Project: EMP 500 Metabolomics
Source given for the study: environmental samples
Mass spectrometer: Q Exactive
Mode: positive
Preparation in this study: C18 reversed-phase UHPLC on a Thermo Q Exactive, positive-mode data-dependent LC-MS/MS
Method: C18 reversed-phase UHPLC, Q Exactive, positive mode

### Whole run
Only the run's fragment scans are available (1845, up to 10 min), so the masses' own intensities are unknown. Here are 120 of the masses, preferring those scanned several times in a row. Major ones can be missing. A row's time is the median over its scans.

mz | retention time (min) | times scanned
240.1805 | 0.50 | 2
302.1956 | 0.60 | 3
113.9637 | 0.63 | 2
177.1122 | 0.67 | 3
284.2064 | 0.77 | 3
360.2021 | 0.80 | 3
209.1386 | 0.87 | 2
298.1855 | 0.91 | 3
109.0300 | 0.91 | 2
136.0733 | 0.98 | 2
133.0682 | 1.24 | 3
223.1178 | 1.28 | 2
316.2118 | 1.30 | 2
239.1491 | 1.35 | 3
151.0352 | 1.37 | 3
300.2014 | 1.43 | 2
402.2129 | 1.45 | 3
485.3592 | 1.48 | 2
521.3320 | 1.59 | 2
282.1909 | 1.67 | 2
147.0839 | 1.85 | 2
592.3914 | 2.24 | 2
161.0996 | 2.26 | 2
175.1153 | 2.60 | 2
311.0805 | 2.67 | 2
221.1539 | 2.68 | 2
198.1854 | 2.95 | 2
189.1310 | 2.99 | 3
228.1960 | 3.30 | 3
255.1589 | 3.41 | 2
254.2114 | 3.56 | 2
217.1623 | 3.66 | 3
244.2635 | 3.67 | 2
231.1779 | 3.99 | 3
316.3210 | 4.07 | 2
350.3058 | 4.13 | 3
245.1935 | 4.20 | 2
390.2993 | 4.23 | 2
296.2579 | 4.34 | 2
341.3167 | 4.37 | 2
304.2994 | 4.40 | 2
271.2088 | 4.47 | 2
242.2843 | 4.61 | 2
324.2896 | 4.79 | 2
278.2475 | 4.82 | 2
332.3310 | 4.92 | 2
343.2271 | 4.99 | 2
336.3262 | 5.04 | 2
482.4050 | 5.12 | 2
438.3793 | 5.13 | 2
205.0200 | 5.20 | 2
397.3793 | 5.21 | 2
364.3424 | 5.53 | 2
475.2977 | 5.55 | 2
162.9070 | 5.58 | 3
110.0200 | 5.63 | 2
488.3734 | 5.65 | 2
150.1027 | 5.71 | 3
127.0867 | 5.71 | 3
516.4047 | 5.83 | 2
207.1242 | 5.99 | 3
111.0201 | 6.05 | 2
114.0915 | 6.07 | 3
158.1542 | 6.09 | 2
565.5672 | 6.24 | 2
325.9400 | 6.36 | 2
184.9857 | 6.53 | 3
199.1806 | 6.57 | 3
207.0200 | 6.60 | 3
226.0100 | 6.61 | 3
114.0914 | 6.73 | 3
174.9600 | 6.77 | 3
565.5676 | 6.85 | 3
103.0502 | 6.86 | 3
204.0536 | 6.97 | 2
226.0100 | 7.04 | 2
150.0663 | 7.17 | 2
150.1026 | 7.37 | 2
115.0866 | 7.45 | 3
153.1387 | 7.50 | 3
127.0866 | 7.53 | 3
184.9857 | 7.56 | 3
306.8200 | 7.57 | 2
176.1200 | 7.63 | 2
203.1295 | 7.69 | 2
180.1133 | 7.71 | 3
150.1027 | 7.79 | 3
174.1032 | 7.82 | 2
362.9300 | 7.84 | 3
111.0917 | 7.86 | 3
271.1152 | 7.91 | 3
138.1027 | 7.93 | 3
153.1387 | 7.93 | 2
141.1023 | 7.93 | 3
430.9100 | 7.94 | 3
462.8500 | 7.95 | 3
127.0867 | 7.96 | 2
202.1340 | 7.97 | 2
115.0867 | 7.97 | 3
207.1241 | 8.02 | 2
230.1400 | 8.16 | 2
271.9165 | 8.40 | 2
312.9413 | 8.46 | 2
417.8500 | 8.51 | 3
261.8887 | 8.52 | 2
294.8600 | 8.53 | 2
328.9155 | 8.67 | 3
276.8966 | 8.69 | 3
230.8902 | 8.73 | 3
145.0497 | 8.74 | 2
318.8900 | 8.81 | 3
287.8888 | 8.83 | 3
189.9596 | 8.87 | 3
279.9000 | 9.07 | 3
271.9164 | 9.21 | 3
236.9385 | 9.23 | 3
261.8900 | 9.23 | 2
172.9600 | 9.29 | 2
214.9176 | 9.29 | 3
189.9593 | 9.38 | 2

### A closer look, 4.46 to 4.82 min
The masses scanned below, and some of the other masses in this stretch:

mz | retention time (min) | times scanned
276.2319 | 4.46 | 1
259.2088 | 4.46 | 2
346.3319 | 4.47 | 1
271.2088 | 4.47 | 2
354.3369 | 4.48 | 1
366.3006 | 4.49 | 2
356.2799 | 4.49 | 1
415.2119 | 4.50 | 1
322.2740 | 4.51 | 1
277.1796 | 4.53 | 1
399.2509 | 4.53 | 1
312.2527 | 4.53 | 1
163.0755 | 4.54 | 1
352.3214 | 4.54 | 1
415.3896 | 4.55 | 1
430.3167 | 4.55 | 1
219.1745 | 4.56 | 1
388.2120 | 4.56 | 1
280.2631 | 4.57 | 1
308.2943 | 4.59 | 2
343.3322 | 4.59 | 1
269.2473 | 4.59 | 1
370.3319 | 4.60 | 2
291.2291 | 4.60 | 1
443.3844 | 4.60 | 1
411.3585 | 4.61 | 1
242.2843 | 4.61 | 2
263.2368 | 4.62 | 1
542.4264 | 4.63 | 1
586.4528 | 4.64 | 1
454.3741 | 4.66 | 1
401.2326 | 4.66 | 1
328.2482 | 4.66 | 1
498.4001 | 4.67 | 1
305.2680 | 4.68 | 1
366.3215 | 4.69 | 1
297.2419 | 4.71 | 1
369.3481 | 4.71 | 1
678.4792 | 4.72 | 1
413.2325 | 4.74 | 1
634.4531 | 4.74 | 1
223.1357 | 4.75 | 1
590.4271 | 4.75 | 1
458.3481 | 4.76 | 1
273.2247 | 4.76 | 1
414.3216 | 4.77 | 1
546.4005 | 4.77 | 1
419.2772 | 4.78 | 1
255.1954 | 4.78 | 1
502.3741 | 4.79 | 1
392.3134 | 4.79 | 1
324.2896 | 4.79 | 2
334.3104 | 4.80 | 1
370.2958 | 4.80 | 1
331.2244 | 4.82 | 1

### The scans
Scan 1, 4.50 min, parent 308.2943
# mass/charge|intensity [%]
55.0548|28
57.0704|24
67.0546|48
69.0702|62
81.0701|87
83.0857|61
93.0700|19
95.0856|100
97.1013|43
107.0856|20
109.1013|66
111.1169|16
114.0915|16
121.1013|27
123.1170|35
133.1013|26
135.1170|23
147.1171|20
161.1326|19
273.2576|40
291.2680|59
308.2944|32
C20H38NO+; most likely C20H37NO as [M+H]+. No structure assigned.
Annotated peaks: 55.0548 C4H7+; 57.0704 C4H9+; 67.0546 C5H7+; 69.0702 C5H9+; 81.0701 C6H9+; 83.0857 C6H11+; 93.0700 C7H9+; 95.0856 C7H11+; 97.1013 C7H13+; 107.0856 C8H11+; 109.1013 C8H13+ (loss of C12H25NO); 111.1169 C8H15+ (loss of C12H23NO); 114.0915 C6H12NO+ (loss of C14H26); 121.1013 C9H13+ (loss of C11H25NO); 123.1170 C9H15+ (loss of C11H23NO); 133.1013 C10H13+; 135.1170 C10H15+ (loss of C10H23NO); 147.1171 C11H15+; 161.1326 C12H17+; 273.2576 C20H33+ (loss of H2O + NH3); 291.2680 C20H35O+ (loss of NH3); 308.2944 C20H38NO+ precursor

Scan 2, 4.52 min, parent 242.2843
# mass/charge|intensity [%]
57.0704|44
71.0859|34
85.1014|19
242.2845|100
The ion is C16H36N+. Class: Organonitrogen compounds.
Annotated peaks: 57.0704 C4H9+ (loss of C12H27N); 71.0859 C5H11+ (loss of C11H25N); 85.1014 C6H13+ (loss of C10H23N); 242.2845 C16H36N+ precursor

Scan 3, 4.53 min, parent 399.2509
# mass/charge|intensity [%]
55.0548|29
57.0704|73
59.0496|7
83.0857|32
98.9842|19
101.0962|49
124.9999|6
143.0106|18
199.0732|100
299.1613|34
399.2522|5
Best structure, with high confidence: Tri(butoxyethyl)phosphate, CCCCOCCOP(=O)(OCCOCCCC)OCCOCCCC (C18H39O7P, [M+H]+). Class: Organic phosphoric acids and derivatives.
Chance of each structure for C18H39O7P [M+H]+: Tri(butoxyethyl)phosphate, CCCCOCCOP(=O)(OCCOCCCC)OCCOCCCC 97%; other 3%
Annotated peaks: 55.0548 C4H7+; 57.0704 C4H9+ (piece *CCCC); 59.0496 C3H7O+; 83.0857 C6H11+; 98.9842 H4O4P+; 101.0962 C6H13O+ (piece *CCOCCCC); 124.9999 C2H6O4P+; 143.0106 C2H8O5P+; 199.0732 C6H16O5P+; 299.1613 C12H28O6P+ (piece *OP(=O)(OCCOCCCC)OCCOCCCC); 399.2522 C18H40O7P+ precursor

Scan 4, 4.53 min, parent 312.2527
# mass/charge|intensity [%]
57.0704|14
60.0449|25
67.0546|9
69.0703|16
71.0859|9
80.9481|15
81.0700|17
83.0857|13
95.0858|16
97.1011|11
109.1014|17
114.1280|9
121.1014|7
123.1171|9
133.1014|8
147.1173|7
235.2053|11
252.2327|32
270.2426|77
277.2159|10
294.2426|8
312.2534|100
The ion is C18H34NO3+.
Annotated peaks: 57.0704 C4H9+; 60.0449 C2H6NO+; 67.0546 C5H7+; 69.0703 C5H9+; 71.0859 C5H11+; 81.0700 C6H9+; 83.0857 C6H11+; 95.0858 C7H11+; 97.1011 C7H13+; 109.1014 C8H13+; 114.1280 C7H16N+ (loss of C11H18O3); 121.1014 C9H13+ (loss of C9H21NO3); 123.1171 C9H15+ (loss of C9H19NO3); 133.1014 C10H13+; 147.1173 C11H15+; 235.2053 C16H27O+ (loss of C2H7NO2); 252.2327 C16H30NO+ (loss of C2H4O2); 270.2426 C16H32NO2+ (loss of C2H2O); 277.2159 C18H29O2+ (loss of H2O + NH3); 294.2426 C18H32NO2+ (loss of H2O); 312.2534 C18H34NO3+ precursor

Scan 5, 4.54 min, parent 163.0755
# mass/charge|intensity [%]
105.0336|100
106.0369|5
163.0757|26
The ion is C10H11O2+.
Chance of each structure for C10H10O2 [M+H]+: Benzoylacetone, CC(=O)CC(=O)c1ccccc1 38%; Allyl benzoate, C=CCOC(=O)c1ccccc1 10%; other 52%
Annotated peaks: 105.0336 C7H5O+ (loss of C3H6O); 163.0757 C10H11O2+ precursor

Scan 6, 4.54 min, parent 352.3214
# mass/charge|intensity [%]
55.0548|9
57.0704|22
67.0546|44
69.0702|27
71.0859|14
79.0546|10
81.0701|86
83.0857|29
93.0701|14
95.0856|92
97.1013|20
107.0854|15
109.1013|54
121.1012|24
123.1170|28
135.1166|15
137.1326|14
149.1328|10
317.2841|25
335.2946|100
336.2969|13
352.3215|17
The ion is C22H42NO2+.
Annotated peaks: 55.0548 C4H7+; 57.0704 C4H9+; 67.0546 C5H7+; 69.0702 C5H9+; 71.0859 C5H11+; 79.0546 C6H7+; 81.0701 C6H9+; 83.0857 C6H11+; 93.0701 C7H9+; 95.0856 C7H11+; 97.1013 C7H13+; 107.0854 C8H11+; 109.1013 C8H13+; 121.1012 C9H13+; 123.1170 C9H15+; 135.1166 C10H15+; 137.1326 C10H17+; 149.1328 C11H17+; 317.2841 C22H37O+ (loss of H2O + NH3); 335.2946 C22H39O2+ (loss of NH3); 352.3215 C22H42NO2+ precursor

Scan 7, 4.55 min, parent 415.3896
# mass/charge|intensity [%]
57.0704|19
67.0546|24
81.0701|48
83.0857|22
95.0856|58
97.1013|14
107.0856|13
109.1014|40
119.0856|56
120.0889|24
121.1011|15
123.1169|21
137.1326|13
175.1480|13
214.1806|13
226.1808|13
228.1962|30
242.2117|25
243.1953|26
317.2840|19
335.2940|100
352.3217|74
By mass alone: 137.1326 C10H17+, 123.1169 C9H15+, 121.1011 C9H13+, 119.0856 C9H11+, 109.1014 C8H13+, 107.0856 C8H11+, 97.1013 C7H13+, 95.0856 C7H11+, 83.0857 C6H11+, 81.0701 C6H9+, 67.0546 C5H7+, 57.0704 C4H9+. Tentative formulas, best first: C24H51N2O3+ 0.47. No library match.

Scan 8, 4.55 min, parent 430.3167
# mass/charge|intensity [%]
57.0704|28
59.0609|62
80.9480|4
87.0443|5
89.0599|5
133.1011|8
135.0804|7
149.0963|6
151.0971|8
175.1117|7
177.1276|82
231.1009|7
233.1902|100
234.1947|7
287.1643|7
Tentative composition C23H44NO6+. This ion alone may not settle the call.
Annotated peaks: 57.0704 C4H9+; 87.0443 C4H7O2+; 133.1011 C10H13+; 135.0804 C9H11O+; 149.0963 C10H13O+; 151.0971 C6H15O4+; 175.1117 C12H15O+; 177.1276 C12H17O+; 231.1009 C14H15O3+; 233.1902 C16H25O+

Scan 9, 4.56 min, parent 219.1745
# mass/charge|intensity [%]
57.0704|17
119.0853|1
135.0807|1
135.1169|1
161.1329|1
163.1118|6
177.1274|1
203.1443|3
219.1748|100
The ion is C15H23O+.
Annotated peaks: 57.0704 C4H9+ (loss of C11H14O); 119.0853 C9H11+ (loss of C6H12O); 135.0807 C9H11O+ (loss of C6H12); 135.1169 C10H15+ (loss of C5H8O); 161.1329 C12H17+ (loss of C3H6O); 163.1118 C11H15O+ (loss of C4H8); 177.1274 C12H17O+ (loss of C3H6); 203.1443 C14H19O+ (loss of CH4); 219.1748 C15H23O+ precursor

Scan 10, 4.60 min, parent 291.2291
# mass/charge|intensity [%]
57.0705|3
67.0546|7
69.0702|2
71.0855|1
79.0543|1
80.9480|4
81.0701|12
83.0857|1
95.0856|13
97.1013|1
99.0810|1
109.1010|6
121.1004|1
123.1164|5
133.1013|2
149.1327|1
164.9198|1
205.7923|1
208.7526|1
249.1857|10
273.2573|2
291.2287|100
The ion is C17H32NaO2+. This ion alone may not settle the call.
Annotated peaks: 57.0705 C4H9+; 67.0546 C5H7+; 69.0702 C5H9+; 71.0855 C5H11+; 79.0543 C6H7+; 81.0701 C6H9+; 83.0857 C6H11+; 95.0856 C7H11+ (loss of C10H21NaO2); 97.1013 C7H13+ (loss of C10H19NaO2); 99.0810 C6H11O+ (loss of C11H21NaO); 109.1010 C8H13+ (loss of C9H19NaO2); 121.1004 C9H13+; 123.1164 C9H15+ (loss of C8H17NaO2); 133.1013 C10H13+; 149.1327 C11H17+; 291.2287 C17H32NaO2+ precursor

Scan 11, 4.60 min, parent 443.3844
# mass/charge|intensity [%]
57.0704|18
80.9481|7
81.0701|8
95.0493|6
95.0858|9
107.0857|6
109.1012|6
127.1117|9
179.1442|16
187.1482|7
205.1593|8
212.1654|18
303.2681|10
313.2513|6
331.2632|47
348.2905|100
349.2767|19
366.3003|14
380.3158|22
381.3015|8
By mass alone: 109.1012 C8H13+, 107.0857 C8H11+, 95.0858 C7H11+, 95.0493 C6H7O+, 81.0701 C6H9+, 57.0704 C4H9+. Tentative formulas, best first: C25H51N2O4+ 0.28. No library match.

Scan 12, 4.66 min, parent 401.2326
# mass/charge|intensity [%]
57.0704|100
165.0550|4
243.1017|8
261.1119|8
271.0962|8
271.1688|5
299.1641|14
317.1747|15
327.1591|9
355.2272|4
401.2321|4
The ion is C24H33O5+.
Annotated peaks: 57.0704 C4H9+; 165.0550 C9H9O3+; 243.1017 C15H15O3+ (loss of C9H18O2); 261.1119 C15H17O4+ (loss of C9H16O); 271.0962 C16H15O4+ (loss of C8H18O); 271.1688 C18H23O2+ (loss of C6H10O3); 299.1641 C19H23O3+ (loss of C5H10O2); 317.1747 C19H25O4+ (loss of C5H8O); 327.1591 C20H23O4+ (loss of C4H10O); 355.2272 C23H31O3+ (loss of CH2O2); 401.2321 C24H33O5+ precursor

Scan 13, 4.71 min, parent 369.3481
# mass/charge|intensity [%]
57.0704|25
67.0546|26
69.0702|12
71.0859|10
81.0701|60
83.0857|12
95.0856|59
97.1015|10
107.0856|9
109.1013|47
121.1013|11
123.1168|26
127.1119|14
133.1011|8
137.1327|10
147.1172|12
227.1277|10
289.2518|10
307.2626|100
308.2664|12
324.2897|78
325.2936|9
Losses from the precursor: C2H7N to 324.2897. By mass alone: 147.1172 C11H15+, 137.1327 C10H17+, 133.1011 C10H13+, 127.1119 C8H15O+, 123.1168 C9H15+, 121.1013 C9H13+, 109.1013 C8H13+, 107.0856 C8H11+, 97.1015 C7H13+, 95.0856 C7H11+, 83.0857 C6H11+, 81.0701 C6H9+, 71.0859 C5H11+, 69.0702 C5H9+, 67.0546 C5H7+, 57.0704 C4H9+. Tentative formulas, best first: C22H45N2O2+ 0.37. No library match.

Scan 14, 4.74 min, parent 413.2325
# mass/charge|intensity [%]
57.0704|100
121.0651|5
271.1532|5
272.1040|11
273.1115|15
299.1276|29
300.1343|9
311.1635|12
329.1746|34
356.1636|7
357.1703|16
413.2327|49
The ion is C25H33O5+.
Annotated peaks: 57.0704 C4H9+; 121.0651 C8H9O+; 271.1532 C14H23O5+ (loss of C11H10); 272.1040 C16H16O4+•; 273.1115 C16H17O4+ (loss of C9H16O); 299.1276 C18H19O4+ (loss of C7H14O); 311.1635 C20H23O3+ (loss of C5H10O2); 329.1746 C20H25O4+ (loss of C5H8O); 357.1703 C21H25O5+ (loss of C4H8); 413.2327 C25H33O5+ precursor

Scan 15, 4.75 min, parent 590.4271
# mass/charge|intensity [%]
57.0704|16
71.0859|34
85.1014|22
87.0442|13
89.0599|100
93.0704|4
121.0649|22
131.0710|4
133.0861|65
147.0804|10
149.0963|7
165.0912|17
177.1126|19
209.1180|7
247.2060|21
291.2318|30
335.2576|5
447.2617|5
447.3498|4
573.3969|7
Tentatively CCCCCCCCCc1ccc(OCCOCCOCCOCCOCCOCCOCCOCCO)cc1 or a related isomer (C31H56O9, [M+NH4]+). Class: Phenol ethers.
Chance of each structure for C31H56O9 [M+NH4]+: CCCCCCCCCc1ccc(OCCOCCOCCOCCOCCOCCOCCOCCO)cc1 30%; CCCCCCC(C)(C)c1ccc(OCCOCCOCCOCCOCCOCCOCCOCCO)cc1 20%; other 50%
Annotated peaks: 57.0704 C4H9+; 71.0859 C5H11+; 85.1014 C6H13+; 87.0442 C4H7O2+; 93.0704 C7H9+; 121.0649 C8H9O+; 131.0710 C6H11O3+; 147.0804 C10H11O+; 149.0963 C10H13O+; 165.0912 C10H13O2+; 209.1180 C12H17O3+; 247.2060 C17H27O+; 291.2318 C19H31O2+; 447.2617 C22H39O9+ (loss of C9H21N)

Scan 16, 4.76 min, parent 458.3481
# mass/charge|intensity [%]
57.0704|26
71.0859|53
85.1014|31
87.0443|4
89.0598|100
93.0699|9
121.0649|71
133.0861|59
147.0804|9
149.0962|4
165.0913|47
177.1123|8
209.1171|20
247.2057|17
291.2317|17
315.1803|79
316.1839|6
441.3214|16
C25H48NO6+; most likely C25H44O6 as [M+NH4]+. No structure assigned. Class: Benzene and substituted derivatives.
Chance of each structure for C25H44O6 [M+NH4]+: CCCCCCC(C)(C)c1ccc(OCCOCCOCCOCCOCCO)cc1 28%; CCCCCCCCCc1ccc(OCCOCCOCCOCCOCCO)cc1 14%; other 58%
Annotated peaks: 57.0704 C4H9+; 71.0859 C5H11+; 85.1014 C6H13+; 87.0443 C4H7O2+; 93.0699 C7H9+; 121.0649 C8H9O+; 147.0804 C10H11O+; 149.0962 C10H13O+; 165.0913 C10H13O2+; 209.1171 C12H17O3+; 247.2057 C17H27O+; 315.1803 C16H27O6+ (loss of C9H21N); 441.3214 C25H45O6+ (loss of NH3)

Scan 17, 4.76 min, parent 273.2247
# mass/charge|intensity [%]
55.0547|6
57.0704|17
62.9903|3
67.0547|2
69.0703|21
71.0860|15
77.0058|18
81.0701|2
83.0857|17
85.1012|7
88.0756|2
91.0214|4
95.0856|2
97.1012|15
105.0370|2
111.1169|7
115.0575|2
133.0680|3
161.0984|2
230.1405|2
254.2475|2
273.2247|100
By mass alone: 111.1169 C8H15+, 97.1012 C7H13+, 85.1012 C6H13+, 83.0857 C6H11+, 71.0860 C5H11+, 69.0703 C5H9+, 67.0547 C5H7+, 57.0704 C4H9+, 55.0547 C4H7+. Tentative formulas, best first: C16H33OS+ 0.46. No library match.

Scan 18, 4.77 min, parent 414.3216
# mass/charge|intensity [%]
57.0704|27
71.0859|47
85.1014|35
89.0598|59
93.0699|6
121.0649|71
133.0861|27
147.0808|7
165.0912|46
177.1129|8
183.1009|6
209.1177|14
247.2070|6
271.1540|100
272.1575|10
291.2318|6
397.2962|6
Tentatively nonoxynol 4, CCCCCCCCCc1ccc(OCCOCCOCCOCCO)cc1 or a related isomer (C23H40O5, [M+NH4]+).
Annotated peaks: 57.0704 C4H9+; 71.0859 C5H11+; 85.1014 C6H13+; 93.0699 C7H9+; 121.0649 C8H9O+; 147.0808 C10H11O+; 165.0912 C10H13O2+; 183.1009 C10H15O3+; 209.1177 C12H17O3+; 271.1540 C14H23O5+ (loss of C9H21N); 397.2962 C23H41O5+ (loss of NH3)

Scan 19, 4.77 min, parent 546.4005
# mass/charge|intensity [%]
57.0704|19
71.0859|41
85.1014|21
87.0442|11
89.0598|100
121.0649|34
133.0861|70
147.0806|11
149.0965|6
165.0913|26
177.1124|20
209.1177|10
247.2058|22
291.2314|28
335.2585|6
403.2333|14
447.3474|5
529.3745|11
Tentatively CCCCCCCCCc1ccc(OCCOCCOCCOCCOCCOCCOCCO)cc1 or a related isomer (C29H52O8, [M+NH4]+).
Chance of each structure for C29H52O8 [M+NH4]+: CCCCCCCCCc1ccc(OCCOCCOCCOCCOCCOCCOCCO)cc1 22%; CCCCCCC(C)(C)c1ccc(OCCOCCOCCOCCOCCOCCOCCO)cc1 18%; other 60%
Annotated peaks: 57.0704 C4H9+; 71.0859 C5H11+; 85.1014 C6H13+; 87.0442 C4H7O2+; 121.0649 C8H9O+; 147.0806 C10H11O+; 149.0965 C10H13O+; 165.0913 C10H13O2+; 209.1177 C12H17O3+; 247.2058 C17H27O+; 291.2314 C19H31O2+; 403.2333 C20H35O8+ (loss of C9H21N); 447.3474 C28H47O4+; 529.3745 C29H53O8+ (loss of NH3)

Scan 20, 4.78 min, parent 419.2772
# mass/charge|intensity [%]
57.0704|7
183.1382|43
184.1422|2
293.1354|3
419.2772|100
Appears at about the same time as scan 18, and together they fit one molecule, C23H40O5, as [M+NH4]+ there and [M+Na]+ here. From this scan alone: Tentative composition C25H39O5+. A better scan would help confirm this.
Annotated peaks: 57.0704 C4H9+; 183.1382 C11H19O2+; 419.2772 C25H39O5+ precursor

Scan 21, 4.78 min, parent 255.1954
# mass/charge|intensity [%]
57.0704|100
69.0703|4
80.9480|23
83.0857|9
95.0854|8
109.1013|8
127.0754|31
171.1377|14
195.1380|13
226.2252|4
C15H27O3+; most likely C15H26O3 as [M+H]+. No structure assigned.
Annotated peaks: 57.0704 C4H9+ (loss of C11H18O3); 69.0703 C5H9+ (loss of C10H18O3); 83.0857 C6H11+ (loss of C9H16O3); 95.0854 C7H11+ (loss of C8H16O3); 109.1013 C8H13+ (loss of C7H14O3); 127.0754 C7H11O2+ (loss of C8H16O); 171.1377 C10H19O2+ (loss of C5H8O); 195.1380 C12H19O2+ (loss of C3H8O)

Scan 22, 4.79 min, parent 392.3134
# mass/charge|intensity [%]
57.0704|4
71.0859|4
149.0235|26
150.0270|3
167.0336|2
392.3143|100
Tentative composition C22H43NNaO3+. This ion alone may not settle the call.

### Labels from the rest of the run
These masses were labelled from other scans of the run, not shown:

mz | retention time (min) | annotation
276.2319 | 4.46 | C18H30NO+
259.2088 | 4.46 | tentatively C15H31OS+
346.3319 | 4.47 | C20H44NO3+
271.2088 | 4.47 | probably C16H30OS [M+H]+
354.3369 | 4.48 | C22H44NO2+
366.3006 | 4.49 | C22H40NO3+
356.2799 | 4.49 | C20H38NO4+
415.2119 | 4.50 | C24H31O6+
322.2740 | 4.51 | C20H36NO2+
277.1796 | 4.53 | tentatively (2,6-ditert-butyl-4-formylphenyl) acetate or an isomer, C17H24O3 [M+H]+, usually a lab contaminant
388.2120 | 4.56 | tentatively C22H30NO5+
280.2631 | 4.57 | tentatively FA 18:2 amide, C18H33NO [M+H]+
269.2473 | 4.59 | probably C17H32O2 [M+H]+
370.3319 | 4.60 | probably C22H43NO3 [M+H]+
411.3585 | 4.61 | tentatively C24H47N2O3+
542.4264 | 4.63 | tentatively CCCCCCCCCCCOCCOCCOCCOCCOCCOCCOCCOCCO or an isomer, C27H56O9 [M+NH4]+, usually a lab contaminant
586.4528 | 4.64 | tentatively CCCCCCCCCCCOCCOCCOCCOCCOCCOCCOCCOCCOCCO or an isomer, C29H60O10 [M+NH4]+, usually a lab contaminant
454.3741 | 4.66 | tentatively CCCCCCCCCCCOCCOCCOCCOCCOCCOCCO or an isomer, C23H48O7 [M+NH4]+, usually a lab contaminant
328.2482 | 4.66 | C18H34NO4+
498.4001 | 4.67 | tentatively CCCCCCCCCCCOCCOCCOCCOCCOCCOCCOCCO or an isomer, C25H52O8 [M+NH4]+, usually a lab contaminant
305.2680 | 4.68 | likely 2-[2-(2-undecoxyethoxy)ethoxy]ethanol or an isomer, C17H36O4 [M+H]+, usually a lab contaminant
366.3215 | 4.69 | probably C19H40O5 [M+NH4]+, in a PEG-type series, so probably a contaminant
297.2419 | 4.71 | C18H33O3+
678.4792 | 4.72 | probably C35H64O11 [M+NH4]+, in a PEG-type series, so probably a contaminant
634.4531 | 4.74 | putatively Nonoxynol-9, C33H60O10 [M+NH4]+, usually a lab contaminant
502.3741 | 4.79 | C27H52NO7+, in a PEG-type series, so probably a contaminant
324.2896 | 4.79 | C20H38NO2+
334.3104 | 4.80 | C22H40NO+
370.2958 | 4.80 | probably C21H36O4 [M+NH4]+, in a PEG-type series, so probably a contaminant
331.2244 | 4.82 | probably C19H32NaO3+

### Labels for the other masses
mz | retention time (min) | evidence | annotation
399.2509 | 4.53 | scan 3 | Tri(butoxyethyl)phosphate, C18H39O7P [M+H]+, usually a lab contaminant
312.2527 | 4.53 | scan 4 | C18H34NO3+
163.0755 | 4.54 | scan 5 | C10H11O2+
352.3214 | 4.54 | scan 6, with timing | probably [M+H-H2O]+ of the molecule that gives 370.3319 (C22H43NO3)
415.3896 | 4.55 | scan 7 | unknown
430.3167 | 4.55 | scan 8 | tentatively C23H44NO6+
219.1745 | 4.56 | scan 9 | C15H23O+
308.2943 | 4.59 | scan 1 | probably C20H37NO [M+H]+
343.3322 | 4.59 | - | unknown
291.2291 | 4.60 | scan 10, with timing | probably [M+Na]+ of the molecule that gives 269.2473 (C17H32O2)
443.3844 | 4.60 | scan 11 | unknown
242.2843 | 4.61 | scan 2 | C16H36N+
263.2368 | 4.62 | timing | probably [M+H-NH3]+ of the molecule that gives 280.2631 (tentatively FA 18:2 amide)
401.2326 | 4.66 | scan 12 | C24H33O5+
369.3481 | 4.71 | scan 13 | unknown
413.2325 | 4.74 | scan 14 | C25H33O5+
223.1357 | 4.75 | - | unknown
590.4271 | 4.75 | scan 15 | tentatively CCCCCCCCCc1ccc(OCCOCCOCCOCCOCCOCCOCCOCCO)cc1 or an isomer, C31H56O9 [M+NH4]+, usually a lab contaminant
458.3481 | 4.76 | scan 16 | probably C25H44O6 [M+NH4]+, in a PEG-type series, so probably a contaminant
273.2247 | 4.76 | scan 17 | unknown
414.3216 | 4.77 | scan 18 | tentatively nonoxynol 4 or an isomer, C23H40O5 [M+NH4]+, usually a lab contaminant
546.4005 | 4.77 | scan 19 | tentatively CCCCCCCCCc1ccc(OCCOCCOCCOCCOCCOCCOCCO)cc1 or an isomer, C29H52O8 [M+NH4]+, usually a lab contaminant
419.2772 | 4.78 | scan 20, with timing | tentatively C25H39O5+, though it may just be [M+Na]+ of the molecule that gives 414.3216 (tentatively nonoxynol 4 or an isomer), usually a lab contaminant
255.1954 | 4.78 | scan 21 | probably C15H26O3 [M+H]+
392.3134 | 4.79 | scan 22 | tentatively C22H43NNaO3+

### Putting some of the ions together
- At 4.57 min, 2 masses probably come from one molecule, tentatively FA 18:2 amide (C18H33NO): 280.2631 [M+H]+ and 263.2368 [M+H-NH3]+.
- At 4.59 min, 2 masses probably come from one molecule, C17H32O2: 269.2473 [M+H]+ and 291.2291 [M+Na]+.
- At 4.60 min, 2 masses probably come from one molecule, C22H43NO3: 370.3319 [M+H]+ and 352.3214 [M+H-H2O]+.